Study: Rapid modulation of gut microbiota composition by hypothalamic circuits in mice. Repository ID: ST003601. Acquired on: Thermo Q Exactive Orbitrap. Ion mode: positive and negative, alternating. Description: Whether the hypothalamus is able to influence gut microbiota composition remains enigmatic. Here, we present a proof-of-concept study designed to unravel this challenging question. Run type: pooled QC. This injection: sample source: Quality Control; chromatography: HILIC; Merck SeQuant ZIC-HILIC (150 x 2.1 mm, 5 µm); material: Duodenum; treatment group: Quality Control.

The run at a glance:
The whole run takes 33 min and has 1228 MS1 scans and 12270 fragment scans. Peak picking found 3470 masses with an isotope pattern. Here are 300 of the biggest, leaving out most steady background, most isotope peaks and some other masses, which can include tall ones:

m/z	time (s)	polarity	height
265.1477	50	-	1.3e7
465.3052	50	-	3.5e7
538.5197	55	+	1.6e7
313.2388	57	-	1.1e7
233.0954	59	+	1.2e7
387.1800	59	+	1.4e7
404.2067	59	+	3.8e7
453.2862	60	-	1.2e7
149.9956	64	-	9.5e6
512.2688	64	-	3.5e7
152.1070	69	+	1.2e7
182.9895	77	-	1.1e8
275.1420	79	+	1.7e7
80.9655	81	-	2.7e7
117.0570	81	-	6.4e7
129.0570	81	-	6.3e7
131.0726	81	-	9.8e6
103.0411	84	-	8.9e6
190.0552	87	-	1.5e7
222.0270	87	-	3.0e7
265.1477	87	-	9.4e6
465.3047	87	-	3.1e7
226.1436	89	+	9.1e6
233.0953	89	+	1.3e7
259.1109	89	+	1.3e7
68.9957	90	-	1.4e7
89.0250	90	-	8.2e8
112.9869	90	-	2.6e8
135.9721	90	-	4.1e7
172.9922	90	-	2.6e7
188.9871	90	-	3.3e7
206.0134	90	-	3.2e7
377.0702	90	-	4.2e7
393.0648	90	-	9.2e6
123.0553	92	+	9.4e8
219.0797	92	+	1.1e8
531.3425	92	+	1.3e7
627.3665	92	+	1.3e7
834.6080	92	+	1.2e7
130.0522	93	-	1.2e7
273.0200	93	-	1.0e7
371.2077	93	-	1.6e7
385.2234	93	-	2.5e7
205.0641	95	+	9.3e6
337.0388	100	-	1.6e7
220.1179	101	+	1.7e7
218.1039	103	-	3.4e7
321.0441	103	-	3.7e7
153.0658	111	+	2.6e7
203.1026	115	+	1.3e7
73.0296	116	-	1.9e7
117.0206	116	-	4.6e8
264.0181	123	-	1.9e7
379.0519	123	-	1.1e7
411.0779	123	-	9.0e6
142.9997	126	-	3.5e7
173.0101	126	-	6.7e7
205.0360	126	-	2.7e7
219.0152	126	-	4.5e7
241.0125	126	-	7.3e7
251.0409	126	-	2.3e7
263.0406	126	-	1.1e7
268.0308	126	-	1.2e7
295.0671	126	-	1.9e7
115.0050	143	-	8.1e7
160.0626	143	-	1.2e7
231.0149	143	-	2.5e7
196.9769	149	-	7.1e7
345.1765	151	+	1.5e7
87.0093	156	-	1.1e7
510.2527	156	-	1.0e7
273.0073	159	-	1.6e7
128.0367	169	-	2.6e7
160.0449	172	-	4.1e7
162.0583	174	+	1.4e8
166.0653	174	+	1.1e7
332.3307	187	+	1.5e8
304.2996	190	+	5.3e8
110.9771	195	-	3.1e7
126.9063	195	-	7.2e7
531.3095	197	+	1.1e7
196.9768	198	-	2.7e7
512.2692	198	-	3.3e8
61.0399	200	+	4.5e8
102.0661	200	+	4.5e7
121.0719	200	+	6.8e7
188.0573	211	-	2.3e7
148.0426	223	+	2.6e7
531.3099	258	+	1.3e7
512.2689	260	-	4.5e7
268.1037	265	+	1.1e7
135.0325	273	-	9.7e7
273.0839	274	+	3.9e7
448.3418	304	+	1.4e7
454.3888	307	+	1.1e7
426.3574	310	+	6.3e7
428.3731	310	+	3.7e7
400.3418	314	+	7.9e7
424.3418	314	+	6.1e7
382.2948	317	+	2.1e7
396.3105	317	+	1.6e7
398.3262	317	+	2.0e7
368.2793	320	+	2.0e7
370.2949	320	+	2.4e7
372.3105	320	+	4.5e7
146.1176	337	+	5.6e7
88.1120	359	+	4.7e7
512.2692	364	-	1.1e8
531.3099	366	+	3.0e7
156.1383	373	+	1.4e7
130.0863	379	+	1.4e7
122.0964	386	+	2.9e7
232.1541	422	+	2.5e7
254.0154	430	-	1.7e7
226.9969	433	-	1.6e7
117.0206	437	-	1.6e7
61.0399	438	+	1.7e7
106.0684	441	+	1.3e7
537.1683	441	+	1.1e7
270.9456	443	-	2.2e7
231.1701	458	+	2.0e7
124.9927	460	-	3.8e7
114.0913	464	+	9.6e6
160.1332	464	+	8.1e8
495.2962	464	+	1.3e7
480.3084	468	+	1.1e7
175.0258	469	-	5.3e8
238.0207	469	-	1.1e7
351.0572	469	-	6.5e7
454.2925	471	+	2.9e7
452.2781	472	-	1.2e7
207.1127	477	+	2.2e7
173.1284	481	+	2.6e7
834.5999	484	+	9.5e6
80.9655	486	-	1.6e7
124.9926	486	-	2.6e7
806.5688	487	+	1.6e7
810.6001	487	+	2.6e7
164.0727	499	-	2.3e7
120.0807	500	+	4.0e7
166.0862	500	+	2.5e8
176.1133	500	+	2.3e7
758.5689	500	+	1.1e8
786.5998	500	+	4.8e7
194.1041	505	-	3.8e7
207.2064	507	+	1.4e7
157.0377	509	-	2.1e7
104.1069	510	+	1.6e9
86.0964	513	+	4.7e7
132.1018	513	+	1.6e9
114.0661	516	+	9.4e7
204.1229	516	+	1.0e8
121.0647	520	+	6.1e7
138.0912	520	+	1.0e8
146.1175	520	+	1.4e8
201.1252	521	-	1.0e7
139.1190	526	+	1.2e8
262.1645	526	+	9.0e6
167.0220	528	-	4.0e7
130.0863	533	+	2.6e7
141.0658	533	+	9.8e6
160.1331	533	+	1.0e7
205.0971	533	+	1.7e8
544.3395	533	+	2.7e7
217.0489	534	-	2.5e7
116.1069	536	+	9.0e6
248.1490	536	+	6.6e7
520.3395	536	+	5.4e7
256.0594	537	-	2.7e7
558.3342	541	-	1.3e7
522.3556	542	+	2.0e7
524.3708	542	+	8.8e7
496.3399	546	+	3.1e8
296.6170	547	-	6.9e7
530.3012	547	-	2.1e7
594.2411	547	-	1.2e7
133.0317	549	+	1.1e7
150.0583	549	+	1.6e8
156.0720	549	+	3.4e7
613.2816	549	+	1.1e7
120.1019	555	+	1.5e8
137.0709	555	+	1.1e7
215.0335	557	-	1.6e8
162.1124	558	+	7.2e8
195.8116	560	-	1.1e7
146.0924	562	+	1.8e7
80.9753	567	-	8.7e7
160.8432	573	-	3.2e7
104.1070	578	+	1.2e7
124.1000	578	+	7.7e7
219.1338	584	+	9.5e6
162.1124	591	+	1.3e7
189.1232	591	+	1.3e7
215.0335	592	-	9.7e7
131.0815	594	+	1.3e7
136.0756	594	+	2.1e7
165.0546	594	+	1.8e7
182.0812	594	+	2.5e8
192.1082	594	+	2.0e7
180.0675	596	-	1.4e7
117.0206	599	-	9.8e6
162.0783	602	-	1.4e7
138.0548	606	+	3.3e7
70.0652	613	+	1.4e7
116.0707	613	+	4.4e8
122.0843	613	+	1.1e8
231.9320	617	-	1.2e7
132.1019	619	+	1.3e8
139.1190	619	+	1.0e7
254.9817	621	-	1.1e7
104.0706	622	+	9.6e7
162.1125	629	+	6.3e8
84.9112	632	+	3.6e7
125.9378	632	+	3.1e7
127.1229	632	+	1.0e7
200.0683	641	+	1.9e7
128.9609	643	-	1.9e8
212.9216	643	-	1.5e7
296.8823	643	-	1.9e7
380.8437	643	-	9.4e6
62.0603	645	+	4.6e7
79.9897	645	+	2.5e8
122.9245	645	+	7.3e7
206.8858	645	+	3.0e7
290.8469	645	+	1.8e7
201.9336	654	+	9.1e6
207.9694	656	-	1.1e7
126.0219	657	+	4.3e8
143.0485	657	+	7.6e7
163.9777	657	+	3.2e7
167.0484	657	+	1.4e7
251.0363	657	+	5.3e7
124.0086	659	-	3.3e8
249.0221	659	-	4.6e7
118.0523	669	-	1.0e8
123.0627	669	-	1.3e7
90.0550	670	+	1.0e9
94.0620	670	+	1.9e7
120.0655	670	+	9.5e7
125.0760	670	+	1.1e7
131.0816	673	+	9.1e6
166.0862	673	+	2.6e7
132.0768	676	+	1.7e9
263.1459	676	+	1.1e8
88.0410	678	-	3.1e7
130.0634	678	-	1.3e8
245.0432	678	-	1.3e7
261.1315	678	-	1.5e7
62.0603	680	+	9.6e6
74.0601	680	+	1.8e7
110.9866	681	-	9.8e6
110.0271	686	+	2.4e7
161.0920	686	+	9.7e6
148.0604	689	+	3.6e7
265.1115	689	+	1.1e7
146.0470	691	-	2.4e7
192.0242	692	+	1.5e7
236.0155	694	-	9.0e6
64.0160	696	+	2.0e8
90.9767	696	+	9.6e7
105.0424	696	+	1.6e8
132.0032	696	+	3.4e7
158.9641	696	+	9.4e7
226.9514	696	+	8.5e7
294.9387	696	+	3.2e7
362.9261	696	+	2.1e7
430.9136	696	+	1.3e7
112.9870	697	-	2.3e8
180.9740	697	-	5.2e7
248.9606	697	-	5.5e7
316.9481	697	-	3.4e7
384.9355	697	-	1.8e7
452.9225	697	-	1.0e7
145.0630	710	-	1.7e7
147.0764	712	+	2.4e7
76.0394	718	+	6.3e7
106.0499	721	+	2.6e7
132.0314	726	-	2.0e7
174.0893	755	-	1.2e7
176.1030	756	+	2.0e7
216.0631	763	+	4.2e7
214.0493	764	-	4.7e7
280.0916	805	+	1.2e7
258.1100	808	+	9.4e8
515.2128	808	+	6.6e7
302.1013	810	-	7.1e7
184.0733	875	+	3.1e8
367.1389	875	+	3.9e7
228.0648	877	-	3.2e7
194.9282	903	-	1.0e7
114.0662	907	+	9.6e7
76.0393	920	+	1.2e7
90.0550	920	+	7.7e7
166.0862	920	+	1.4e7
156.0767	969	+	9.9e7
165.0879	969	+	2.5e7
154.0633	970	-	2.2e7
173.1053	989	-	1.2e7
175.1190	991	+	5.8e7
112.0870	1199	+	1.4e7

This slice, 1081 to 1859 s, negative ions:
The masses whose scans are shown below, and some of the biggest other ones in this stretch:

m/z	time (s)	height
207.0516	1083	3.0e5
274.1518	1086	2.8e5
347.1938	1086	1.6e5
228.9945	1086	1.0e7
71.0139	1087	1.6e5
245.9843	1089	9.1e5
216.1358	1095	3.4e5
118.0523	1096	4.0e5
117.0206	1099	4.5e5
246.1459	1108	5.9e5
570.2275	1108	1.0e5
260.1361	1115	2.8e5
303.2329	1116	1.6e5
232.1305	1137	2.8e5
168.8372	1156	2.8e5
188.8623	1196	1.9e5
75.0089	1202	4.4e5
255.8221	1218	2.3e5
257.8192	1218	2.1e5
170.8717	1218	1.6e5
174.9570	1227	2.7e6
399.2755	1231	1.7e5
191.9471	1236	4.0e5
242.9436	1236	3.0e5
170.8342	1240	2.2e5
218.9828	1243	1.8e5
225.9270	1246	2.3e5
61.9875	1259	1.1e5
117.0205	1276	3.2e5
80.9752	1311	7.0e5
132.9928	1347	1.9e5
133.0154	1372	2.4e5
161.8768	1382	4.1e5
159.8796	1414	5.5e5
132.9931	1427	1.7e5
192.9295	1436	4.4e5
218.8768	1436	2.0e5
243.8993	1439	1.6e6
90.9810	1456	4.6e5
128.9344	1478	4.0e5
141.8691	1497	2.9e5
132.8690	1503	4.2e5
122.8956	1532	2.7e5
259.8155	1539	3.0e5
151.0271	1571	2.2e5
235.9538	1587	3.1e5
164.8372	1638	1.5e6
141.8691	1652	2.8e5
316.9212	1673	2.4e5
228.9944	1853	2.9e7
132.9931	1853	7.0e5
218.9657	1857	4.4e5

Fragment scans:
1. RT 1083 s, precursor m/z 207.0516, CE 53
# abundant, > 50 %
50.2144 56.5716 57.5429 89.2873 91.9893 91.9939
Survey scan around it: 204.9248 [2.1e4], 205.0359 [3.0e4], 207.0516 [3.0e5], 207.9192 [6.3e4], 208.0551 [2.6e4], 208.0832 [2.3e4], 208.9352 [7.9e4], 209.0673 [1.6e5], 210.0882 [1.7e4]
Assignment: Best ion formula, uncertain: C7H11O7-. A better scan would help confirm this. Much of the strong signal is not assigned to this ion.

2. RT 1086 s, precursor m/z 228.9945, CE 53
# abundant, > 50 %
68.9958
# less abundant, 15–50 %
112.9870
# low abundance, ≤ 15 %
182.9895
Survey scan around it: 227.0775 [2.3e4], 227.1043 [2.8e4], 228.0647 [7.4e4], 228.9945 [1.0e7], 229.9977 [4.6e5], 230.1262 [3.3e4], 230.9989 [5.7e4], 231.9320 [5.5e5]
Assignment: Best ion formula, uncertain: C4H3F6O4-. Confidence 0.84.
Peak formulas, by exact mass:
- 68.9958 CF3-
- 182.9895 C3HF6O2- (CH2O2 lost)

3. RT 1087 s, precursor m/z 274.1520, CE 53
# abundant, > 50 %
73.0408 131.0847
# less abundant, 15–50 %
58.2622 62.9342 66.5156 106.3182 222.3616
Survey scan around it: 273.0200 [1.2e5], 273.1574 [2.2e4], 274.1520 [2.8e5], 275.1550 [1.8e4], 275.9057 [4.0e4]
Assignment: C10H20N5O4-; most likely C10H21N5O4 as [M-H]-. No structure assigned. Much of the strong signal is not assigned to this ion.

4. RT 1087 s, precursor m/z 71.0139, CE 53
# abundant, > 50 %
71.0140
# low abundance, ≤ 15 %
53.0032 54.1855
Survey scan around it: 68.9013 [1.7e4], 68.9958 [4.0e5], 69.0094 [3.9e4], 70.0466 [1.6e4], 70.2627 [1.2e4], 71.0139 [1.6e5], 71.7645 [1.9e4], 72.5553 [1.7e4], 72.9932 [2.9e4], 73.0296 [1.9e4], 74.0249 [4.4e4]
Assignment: Best ion formula, uncertain: C3H3O2-. A better scan would help confirm this. Confidence 0.90.
Chance of each structure for C3H4O2 [M-H]-:
- Acrylic acid, C=CC(=O)O, p=26%
- 2-oxabicyclo[1.1.0]butan-1-ol, OC12CC1O2, p=3%
- 3-methylideneoxiran-2-ol, C=C1OC1O, p=3%
- not listed, p=68%
Peak formulas, by exact mass:
- 53.0032 C3HO- (H2O lost)
- 71.0140 precursor

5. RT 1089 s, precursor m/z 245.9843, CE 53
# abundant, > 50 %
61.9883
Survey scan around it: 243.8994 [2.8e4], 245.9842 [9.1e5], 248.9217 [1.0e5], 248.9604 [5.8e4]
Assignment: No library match. Candidate ion formulas, none certain: C4H9NO7PS-, score 0.17.

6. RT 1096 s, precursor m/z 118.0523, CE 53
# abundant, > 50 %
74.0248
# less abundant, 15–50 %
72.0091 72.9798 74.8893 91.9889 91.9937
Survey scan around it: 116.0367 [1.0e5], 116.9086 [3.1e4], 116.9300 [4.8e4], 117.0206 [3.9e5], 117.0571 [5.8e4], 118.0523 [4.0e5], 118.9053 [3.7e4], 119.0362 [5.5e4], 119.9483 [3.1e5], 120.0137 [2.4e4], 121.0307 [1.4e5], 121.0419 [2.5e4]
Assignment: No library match. No formula scored well. By mass alone: 74.0248 C2H4NO2-, 72.0091 C2H2NO2-.

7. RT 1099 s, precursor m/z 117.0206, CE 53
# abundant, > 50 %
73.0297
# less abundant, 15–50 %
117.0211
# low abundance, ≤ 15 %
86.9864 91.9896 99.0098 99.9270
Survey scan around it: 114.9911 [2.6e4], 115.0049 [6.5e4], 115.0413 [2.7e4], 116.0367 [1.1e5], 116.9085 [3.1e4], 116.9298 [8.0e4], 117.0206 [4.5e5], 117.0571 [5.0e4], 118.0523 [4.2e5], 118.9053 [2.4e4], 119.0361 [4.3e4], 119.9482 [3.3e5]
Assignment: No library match. No formula scored well. Precursor loses H2O to 99.0098. By mass alone: 73.0297 C3H5O2-.

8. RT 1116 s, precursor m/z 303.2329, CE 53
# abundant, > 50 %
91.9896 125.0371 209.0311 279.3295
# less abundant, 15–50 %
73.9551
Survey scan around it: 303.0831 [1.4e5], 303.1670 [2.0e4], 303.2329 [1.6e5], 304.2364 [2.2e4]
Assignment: Best ion formula, uncertain: C20H31O2-. Much of the strong signal is not assigned to this ion. The spectrum may be mixed.

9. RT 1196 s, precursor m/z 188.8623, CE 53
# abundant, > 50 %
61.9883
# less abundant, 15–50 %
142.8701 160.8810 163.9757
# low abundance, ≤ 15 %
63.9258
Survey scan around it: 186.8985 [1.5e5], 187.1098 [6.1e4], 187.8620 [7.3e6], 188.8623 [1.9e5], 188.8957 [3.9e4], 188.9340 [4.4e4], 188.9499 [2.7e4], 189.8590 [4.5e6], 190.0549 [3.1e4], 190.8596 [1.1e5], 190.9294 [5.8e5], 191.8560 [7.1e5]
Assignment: Reads as inorganic or metal-containing ion. Confidence 0.65.

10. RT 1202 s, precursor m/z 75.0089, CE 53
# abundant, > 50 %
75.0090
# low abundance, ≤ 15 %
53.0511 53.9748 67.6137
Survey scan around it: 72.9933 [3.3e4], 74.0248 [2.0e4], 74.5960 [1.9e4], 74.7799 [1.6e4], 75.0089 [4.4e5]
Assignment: Ion formula C2H3O3-; adduct and structure open. May be an in-source fragment.

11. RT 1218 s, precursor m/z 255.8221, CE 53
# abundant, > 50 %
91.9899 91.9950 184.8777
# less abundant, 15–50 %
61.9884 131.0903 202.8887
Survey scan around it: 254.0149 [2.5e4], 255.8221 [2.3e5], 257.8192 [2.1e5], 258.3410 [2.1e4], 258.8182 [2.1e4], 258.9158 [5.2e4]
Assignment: Reads as inorganic or metal-containing ion. Confidence 0.80.

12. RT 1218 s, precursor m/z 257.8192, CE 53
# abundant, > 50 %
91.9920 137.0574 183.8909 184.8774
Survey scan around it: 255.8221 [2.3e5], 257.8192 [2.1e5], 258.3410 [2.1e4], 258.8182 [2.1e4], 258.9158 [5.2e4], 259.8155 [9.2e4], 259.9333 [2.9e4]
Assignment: Reads as inorganic or metal-containing ion. A better scan would help confirm this. Confidence 0.78.

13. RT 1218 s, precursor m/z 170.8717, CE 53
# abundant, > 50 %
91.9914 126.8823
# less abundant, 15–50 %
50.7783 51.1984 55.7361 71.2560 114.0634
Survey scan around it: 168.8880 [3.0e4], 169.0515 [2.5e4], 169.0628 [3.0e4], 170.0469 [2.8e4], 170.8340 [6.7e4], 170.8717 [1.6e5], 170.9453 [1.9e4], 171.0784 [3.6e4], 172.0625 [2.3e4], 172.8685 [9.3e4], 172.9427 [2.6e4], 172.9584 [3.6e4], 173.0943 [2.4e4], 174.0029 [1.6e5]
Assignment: Reads as inorganic or metal-containing ion. A better scan would help confirm this. Confidence 0.78.

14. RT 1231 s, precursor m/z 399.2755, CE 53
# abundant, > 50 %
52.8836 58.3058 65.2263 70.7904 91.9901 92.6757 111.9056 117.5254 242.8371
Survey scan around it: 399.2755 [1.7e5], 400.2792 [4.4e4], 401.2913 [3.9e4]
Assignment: Best ion formula, uncertain: C22H39O6-. Much of the strong signal is not assigned to this ion.

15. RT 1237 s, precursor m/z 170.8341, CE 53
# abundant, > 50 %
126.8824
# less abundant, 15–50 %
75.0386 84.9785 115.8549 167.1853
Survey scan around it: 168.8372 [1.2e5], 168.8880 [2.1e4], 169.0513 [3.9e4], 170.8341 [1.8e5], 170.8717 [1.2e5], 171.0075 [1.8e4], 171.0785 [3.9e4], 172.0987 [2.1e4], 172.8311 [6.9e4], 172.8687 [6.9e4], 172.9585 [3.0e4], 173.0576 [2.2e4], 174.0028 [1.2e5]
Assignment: Reads as inorganic or metal-containing ion. Confidence 0.65.

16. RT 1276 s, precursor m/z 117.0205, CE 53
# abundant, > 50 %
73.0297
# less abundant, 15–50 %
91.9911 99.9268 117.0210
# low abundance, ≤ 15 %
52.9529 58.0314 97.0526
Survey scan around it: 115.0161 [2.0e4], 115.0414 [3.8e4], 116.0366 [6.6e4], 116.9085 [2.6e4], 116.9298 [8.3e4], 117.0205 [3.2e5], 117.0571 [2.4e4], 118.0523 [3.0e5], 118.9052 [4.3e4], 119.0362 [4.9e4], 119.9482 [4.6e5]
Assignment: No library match. No formula scored well. Precursor loses CO2 to 73.0297. By mass alone: 73.0297 C3H5O2-.

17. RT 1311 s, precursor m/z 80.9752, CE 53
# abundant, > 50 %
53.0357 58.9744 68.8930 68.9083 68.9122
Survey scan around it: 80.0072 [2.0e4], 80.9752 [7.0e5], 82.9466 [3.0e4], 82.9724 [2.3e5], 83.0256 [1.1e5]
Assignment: Reads as inorganic or metal-containing ion. Confidence 0.65.

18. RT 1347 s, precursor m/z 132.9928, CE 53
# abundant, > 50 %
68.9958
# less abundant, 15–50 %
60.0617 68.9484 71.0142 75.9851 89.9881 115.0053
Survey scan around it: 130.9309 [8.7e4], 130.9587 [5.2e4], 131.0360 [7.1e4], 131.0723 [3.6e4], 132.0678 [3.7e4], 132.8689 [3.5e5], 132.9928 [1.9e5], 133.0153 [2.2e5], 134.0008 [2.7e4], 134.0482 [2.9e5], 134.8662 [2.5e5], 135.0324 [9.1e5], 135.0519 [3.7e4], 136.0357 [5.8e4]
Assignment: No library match. No formula scored well. By mass alone: 71.0142 C3H3O2-. The spectrum may be mixed.

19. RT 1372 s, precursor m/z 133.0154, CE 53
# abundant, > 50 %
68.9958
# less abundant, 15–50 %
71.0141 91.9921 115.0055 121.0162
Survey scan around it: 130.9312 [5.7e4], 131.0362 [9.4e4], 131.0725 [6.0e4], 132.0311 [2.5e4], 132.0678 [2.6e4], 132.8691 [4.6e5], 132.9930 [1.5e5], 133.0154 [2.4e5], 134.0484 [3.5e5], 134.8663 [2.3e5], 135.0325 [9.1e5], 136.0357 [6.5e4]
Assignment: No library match. No formula scored well. By mass alone: 71.0141 C3H3O2-. The spectrum may be mixed.

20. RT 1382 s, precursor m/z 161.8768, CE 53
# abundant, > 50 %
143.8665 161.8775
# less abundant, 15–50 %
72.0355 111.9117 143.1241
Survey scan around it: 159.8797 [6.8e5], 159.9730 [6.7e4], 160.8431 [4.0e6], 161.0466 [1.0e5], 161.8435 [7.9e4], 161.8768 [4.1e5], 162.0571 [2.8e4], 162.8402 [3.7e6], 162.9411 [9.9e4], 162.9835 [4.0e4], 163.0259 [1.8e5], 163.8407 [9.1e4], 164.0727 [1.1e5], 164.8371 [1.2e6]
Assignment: Reads as inorganic or metal-containing ion. Confidence 0.65.

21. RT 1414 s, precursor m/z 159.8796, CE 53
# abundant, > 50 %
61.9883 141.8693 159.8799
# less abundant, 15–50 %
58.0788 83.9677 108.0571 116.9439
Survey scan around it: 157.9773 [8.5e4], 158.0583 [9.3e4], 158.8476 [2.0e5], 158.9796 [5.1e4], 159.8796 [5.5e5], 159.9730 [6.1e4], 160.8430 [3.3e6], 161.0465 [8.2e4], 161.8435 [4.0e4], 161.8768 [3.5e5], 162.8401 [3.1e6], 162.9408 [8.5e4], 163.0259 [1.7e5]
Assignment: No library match. No formula scored well. Precursor loses H2O to 141.8693.

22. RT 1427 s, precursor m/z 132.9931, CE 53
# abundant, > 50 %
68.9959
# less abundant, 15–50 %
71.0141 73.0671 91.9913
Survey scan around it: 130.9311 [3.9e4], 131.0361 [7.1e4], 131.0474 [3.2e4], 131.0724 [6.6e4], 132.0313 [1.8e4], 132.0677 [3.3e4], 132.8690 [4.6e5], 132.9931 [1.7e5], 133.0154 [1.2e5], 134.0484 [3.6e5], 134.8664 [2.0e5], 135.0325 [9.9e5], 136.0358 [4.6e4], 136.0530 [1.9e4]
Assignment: Best ion formula, uncertain: C7HO3-. The spectrum may be mixed.

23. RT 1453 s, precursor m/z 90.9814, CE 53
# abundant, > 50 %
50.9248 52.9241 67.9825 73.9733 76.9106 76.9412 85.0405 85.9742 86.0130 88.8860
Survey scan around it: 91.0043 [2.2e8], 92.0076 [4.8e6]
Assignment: Reads as inorganic or metal-containing ion. Confidence 0.65. The spectrum may be mixed.

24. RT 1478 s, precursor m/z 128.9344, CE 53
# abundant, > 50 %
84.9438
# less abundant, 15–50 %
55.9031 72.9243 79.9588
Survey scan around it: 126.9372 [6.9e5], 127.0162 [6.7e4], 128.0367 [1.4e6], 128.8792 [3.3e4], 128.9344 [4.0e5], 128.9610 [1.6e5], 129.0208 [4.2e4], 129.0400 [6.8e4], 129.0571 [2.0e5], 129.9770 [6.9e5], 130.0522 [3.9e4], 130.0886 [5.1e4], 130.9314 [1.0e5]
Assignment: Reads as inorganic or metal-containing ion. Confidence 0.65. The spectrum may be mixed.

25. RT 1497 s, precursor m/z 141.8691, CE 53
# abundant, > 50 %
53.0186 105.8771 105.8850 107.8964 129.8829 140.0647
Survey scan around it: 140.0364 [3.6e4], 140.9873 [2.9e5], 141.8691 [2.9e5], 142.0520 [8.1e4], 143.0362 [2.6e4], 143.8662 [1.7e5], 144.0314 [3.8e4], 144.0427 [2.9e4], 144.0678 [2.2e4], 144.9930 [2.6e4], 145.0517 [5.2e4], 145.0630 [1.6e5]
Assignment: Reads as inorganic or metal-containing ion. Confidence 0.65.

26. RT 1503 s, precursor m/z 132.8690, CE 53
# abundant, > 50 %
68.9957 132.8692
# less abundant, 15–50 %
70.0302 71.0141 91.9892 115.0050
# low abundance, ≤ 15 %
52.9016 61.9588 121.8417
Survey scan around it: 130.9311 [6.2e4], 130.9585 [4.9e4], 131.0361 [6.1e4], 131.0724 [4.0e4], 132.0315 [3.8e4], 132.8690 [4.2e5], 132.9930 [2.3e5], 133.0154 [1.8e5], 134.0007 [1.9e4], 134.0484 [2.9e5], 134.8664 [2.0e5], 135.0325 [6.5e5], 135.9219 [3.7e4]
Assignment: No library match. No formula scored well.

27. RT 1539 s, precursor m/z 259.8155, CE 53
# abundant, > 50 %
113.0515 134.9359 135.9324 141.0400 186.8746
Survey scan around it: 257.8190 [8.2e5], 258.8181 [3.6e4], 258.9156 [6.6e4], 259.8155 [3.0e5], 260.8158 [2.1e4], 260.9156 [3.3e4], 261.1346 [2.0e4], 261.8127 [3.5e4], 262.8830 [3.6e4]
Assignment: Reads as inorganic or metal-containing ion. Confidence 0.65.

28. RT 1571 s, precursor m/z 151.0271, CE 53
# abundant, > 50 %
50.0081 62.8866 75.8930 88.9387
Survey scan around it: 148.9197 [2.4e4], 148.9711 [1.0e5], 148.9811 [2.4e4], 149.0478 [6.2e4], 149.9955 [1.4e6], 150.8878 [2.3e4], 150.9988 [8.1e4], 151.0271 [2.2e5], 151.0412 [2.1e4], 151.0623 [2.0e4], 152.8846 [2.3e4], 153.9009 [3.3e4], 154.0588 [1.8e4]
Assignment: Reads as inorganic or metal-containing ion. Confidence 0.65.

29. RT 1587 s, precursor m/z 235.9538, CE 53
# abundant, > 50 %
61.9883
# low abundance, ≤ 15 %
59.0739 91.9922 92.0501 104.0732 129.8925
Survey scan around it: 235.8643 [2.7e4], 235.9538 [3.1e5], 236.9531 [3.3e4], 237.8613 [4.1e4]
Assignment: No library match. Candidate ion formulas, none certain: C5H3ClN3O4S-, score 0.17.

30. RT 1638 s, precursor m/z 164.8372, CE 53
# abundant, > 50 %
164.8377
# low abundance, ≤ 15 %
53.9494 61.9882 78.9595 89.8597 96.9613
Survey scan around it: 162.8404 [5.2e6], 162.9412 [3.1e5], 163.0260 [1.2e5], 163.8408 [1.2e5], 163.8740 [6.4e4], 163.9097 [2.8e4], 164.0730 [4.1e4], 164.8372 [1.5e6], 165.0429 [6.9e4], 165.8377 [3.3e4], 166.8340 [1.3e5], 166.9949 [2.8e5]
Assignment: Reads as inorganic or metal-containing ion. Confidence 0.65.

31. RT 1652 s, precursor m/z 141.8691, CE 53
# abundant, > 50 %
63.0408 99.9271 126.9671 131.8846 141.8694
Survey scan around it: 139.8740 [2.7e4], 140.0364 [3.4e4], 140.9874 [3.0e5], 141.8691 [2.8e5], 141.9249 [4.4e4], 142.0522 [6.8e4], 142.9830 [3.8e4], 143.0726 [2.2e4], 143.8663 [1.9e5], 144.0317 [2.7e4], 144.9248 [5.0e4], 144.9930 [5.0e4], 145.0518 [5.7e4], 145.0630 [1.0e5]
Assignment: Reads as inorganic or metal-containing ion. Confidence 0.65.

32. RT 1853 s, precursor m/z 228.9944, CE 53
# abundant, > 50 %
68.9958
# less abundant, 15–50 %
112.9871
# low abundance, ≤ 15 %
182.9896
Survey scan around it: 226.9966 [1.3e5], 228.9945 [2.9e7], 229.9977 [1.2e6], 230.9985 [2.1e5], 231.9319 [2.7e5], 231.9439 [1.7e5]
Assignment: Best ion formula, uncertain: C4H3F6O4-. Confidence 0.84.
Peak formulas, by exact mass:
- 68.9958 CF3-
- 182.9896 C3HF6O2- (CH2O2 lost)

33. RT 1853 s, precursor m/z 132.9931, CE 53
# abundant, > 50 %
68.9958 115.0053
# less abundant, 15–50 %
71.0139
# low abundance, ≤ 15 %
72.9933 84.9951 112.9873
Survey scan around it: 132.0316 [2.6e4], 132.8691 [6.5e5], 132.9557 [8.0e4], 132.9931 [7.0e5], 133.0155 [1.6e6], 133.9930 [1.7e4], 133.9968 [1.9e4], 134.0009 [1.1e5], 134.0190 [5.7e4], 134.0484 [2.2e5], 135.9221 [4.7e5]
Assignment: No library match. No formula scored well. By mass alone: 71.0139 C3H3O2-. The spectrum may be mixed.

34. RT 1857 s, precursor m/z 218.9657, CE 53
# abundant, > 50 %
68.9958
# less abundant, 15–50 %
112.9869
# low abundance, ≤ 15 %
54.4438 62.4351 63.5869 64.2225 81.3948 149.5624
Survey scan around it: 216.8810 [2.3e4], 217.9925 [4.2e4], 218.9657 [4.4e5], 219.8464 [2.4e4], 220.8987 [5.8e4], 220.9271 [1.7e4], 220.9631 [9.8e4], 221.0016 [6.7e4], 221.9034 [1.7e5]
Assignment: Best ion formula, uncertain: C3H2ClF6O2-. A better scan would help confirm this. Confidence 0.82.
Peak formulas, by exact mass:
- 68.9958 CF3-

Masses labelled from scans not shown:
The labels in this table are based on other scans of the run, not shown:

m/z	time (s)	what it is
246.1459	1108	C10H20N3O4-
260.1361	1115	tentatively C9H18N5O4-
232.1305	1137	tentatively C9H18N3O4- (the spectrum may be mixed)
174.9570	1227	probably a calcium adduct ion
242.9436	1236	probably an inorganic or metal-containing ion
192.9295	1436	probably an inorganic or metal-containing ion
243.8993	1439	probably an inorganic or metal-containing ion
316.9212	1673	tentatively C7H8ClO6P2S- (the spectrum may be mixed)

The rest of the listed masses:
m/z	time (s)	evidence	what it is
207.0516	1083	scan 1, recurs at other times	tentatively C7H11O7- (the spectrum may be mixed) (perhaps background, or a peak's tail)
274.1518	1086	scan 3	probably C10H21N5O4 [M-H]- (the spectrum may be mixed)
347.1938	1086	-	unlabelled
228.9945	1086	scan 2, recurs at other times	tentatively C4H3F6O4- (perhaps background, or a peak's tail)
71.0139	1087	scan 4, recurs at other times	tentatively C3H3O2- (perhaps background, or a peak's tail)
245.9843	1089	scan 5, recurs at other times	unlabelled (perhaps background, or a peak's tail)
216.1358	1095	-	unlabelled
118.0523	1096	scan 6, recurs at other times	unlabelled (perhaps background, or a peak's tail)
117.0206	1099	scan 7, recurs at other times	unlabelled (perhaps background, or a peak's tail)
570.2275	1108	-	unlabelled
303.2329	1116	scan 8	tentatively C20H31O2- (the spectrum may be mixed)
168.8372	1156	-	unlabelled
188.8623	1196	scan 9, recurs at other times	probably an inorganic or metal-containing ion (perhaps background, or a peak's tail)
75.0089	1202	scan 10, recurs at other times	probably C2H3O3- (perhaps background, or a peak's tail)
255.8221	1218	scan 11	probably an inorganic or metal-containing ion
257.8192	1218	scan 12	probably an inorganic or metal-containing ion
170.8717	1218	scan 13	probably an inorganic or metal-containing ion
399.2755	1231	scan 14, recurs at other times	tentatively C22H39O6- (the spectrum may be mixed) (perhaps background, or a peak's tail)
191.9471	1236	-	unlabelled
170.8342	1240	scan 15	probably an inorganic or metal-containing ion
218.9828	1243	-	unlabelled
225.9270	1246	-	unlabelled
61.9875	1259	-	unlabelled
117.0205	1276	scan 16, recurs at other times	unlabelled (perhaps background, or a peak's tail)
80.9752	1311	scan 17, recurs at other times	probably an inorganic or metal-containing ion (perhaps background, or a peak's tail)
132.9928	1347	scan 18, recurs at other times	unlabelled (perhaps background, or a peak's tail)
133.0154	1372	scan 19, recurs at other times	unlabelled (perhaps background, or a peak's tail)
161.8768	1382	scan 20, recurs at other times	probably an inorganic or metal-containing ion (perhaps background, or a peak's tail)
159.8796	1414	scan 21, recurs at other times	unlabelled (perhaps background, or a peak's tail)
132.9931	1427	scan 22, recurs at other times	tentatively C7HO3- (the spectrum may be mixed) (perhaps background, or a peak's tail)
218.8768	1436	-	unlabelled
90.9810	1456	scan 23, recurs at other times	probably an inorganic or metal-containing ion (perhaps background, or a peak's tail)
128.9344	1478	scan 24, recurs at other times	probably an inorganic or metal-containing ion (perhaps background, or a peak's tail)
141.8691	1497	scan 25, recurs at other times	probably an inorganic or metal-containing ion (perhaps background, or a peak's tail)
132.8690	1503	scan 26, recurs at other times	unlabelled (perhaps background, or a peak's tail)
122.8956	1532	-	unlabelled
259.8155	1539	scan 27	probably an inorganic or metal-containing ion
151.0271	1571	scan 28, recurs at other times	probably an inorganic or metal-containing ion (perhaps background, or a peak's tail)
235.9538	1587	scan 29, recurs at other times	unlabelled (perhaps background, or a peak's tail)
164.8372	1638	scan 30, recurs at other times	probably an inorganic or metal-containing ion (perhaps background, or a peak's tail)
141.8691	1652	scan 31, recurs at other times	probably an inorganic or metal-containing ion (perhaps background, or a peak's tail)
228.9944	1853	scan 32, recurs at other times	tentatively C4H3F6O4- (perhaps background, or a peak's tail)
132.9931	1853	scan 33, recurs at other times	unlabelled (perhaps background, or a peak's tail)
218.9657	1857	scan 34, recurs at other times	tentatively C3H2ClF6O2- (perhaps background, or a peak's tail)